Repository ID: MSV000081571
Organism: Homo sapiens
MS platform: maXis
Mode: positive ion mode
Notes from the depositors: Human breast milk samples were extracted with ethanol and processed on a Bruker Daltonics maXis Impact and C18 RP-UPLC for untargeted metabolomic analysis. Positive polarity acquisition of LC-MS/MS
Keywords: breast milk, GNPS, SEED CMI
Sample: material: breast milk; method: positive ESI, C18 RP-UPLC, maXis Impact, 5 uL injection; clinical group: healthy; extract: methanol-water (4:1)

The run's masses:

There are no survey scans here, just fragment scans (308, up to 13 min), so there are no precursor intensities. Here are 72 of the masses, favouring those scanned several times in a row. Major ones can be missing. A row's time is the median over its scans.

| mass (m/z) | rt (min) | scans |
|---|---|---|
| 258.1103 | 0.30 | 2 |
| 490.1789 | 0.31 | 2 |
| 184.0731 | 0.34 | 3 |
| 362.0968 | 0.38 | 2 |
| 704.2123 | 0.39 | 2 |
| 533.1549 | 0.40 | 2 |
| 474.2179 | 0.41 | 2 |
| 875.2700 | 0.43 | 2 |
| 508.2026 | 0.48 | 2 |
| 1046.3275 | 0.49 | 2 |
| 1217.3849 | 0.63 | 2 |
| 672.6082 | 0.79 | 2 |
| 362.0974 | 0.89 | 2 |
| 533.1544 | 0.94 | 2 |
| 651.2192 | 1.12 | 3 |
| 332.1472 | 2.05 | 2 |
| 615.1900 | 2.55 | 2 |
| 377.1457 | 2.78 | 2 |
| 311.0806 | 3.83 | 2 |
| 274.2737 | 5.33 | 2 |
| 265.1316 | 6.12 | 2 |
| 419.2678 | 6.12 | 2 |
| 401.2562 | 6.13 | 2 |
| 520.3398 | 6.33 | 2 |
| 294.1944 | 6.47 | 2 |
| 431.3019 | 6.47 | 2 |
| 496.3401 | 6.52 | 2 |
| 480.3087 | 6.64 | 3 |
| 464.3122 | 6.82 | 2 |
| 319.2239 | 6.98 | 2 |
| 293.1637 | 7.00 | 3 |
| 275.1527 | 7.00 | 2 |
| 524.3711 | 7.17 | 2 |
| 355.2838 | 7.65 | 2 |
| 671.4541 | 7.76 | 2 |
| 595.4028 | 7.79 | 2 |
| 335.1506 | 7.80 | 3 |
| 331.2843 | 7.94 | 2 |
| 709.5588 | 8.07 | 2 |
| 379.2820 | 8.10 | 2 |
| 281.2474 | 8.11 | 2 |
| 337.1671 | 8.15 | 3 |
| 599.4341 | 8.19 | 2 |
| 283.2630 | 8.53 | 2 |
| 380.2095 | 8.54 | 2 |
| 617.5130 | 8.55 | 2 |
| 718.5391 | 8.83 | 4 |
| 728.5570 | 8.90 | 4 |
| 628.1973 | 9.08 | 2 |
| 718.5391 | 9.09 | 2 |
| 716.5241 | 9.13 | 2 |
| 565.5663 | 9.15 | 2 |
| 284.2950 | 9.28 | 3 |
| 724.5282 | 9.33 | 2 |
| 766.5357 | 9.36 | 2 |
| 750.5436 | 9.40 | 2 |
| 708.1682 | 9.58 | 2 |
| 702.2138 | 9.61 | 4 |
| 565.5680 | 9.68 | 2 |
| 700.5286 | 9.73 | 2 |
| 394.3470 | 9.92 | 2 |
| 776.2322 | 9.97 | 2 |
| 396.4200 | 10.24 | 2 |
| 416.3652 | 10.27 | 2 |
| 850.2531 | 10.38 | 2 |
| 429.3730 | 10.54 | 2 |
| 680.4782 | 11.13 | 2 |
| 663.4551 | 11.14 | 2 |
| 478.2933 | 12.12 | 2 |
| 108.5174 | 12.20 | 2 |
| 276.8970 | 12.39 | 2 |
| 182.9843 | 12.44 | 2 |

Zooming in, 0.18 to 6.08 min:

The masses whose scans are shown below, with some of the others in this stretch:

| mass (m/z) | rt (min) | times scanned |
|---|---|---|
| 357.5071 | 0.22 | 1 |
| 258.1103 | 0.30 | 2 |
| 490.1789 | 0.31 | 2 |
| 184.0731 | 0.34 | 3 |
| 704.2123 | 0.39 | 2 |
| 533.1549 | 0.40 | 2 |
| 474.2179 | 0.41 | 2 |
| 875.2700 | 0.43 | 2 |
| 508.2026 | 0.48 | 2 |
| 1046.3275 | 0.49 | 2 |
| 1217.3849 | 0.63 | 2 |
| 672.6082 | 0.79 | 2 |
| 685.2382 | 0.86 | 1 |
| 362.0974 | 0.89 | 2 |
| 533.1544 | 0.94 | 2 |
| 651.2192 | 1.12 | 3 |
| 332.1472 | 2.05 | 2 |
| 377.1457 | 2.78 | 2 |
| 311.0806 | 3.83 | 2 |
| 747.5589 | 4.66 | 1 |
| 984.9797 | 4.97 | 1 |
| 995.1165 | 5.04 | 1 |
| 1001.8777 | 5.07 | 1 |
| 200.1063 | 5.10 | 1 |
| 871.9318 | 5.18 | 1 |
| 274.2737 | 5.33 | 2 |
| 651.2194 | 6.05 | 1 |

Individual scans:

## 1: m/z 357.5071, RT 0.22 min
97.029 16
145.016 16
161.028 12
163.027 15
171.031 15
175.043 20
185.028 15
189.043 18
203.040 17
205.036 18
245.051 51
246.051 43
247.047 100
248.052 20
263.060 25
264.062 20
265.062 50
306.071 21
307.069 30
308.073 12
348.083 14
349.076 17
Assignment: Low-mass fragments fit 97.029 C5H5O2+. No formula scored well. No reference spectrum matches.

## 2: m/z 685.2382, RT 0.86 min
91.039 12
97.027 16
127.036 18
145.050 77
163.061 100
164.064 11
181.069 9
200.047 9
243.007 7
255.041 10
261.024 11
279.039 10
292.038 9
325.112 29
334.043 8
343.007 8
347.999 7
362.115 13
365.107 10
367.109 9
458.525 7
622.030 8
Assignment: Composition C24H45O22+; not identified further.

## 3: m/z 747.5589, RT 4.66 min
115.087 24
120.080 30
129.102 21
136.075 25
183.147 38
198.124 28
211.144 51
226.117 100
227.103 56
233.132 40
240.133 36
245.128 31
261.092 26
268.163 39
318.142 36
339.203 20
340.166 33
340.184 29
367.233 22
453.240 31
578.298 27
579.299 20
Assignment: Low-mass fragments fit 120.080 C8H10N+, 115.087 C5H11N2O+. Commonly read as 120.080 (phenylalanine immonium), though other structures fit. No formula scored well. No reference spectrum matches.

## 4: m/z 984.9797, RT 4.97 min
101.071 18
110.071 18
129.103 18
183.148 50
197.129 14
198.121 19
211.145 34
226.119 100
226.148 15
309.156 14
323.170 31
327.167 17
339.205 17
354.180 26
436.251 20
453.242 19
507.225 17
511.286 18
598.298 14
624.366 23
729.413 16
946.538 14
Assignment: Low-mass fragments fit 129.103 C6H13N2O+, 110.071 C5H8N3+, 101.071 C4H9N2O+. Commonly read as 110.071 (histidine immonium), though other structures fit. No formula scored well. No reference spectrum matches.

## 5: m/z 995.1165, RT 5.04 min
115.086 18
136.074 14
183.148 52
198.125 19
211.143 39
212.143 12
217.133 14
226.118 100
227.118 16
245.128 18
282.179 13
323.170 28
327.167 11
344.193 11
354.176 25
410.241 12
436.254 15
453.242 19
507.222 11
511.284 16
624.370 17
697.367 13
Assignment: Low-mass fragments fit 115.086 C5H11N2O+. No formula scored well. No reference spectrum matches.

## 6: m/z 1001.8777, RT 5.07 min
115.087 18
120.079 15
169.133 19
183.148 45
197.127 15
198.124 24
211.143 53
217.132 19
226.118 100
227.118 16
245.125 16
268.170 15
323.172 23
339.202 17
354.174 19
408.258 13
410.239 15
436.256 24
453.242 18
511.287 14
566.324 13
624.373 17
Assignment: Low-mass fragments fit 115.087 C5H11N2O+. No formula scored well. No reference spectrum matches.

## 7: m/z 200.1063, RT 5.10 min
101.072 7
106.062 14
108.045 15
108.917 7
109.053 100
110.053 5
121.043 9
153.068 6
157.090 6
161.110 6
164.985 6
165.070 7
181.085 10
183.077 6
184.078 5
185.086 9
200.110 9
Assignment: C13H14NO+; most likely C13H13NO as [M+H]+. No structure assigned. Confidence 0.93. Class: Benzene and substituted derivatives. This scan alone may not settle the call.
Peaks: 108.045 C6H6NO+; 109.053 C6H7NO+•; 165.070 C13H9+

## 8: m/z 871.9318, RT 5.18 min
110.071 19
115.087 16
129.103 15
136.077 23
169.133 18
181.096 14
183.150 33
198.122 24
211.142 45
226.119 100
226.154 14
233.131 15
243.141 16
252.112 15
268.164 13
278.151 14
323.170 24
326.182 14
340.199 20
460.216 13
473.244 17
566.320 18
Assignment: Low-mass fragments fit 110.071 C5H8N3+. Commonly read as 110.071 (histidine immonium), though other structures fit. No formula scored well. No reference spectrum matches.

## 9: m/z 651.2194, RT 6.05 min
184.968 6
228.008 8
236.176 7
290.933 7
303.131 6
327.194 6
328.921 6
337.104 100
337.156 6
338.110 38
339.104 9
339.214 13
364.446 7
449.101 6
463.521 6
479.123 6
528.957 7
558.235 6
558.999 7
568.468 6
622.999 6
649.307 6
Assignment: Tentatively Diethylene glycol dibenzoate, O=C(OCCOCCOC(=O)c1ccccc1)c1ccccc1 (C18H18O5, [2M+Na]+). Another ion of the same compound would help confirm this. Confidence 0.61.
Peaks: 184.968 C4H2NaO7+; 337.104 C18H18NaO5+; 337.156 C23H22NaO+; 339.104 C14H20NaO8+; 449.101 C28H17O6+

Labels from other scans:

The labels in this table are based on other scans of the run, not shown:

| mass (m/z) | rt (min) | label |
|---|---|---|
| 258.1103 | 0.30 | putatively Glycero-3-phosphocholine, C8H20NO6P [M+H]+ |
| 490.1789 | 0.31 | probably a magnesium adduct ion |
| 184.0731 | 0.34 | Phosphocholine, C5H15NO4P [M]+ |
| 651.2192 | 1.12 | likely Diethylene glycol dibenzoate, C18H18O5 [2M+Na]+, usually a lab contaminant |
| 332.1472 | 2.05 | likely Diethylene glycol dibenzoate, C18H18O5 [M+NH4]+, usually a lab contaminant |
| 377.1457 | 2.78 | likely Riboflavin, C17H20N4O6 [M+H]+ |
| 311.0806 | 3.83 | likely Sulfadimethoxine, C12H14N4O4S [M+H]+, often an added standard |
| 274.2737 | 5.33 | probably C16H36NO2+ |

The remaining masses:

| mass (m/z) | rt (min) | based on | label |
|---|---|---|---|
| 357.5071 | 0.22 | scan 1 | unlabelled |
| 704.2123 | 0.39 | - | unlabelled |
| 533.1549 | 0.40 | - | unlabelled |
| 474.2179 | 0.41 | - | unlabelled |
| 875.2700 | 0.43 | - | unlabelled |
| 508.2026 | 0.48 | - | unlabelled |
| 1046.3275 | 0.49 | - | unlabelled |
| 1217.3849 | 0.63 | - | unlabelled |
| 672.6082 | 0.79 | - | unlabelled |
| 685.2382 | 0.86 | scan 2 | probably C24H45O22+ |
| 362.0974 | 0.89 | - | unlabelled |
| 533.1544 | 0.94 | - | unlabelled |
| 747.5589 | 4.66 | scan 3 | unlabelled |
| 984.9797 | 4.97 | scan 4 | unlabelled |
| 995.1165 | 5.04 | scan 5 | unlabelled |
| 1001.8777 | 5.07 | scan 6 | unlabelled |
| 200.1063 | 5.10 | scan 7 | probably C13H13NO [M+H]+ |
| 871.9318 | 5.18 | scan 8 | unlabelled |
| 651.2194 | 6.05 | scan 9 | tentatively Diethylene glycol dibenzoate, C18H18O5 [2M+Na]+, usually a lab contaminant |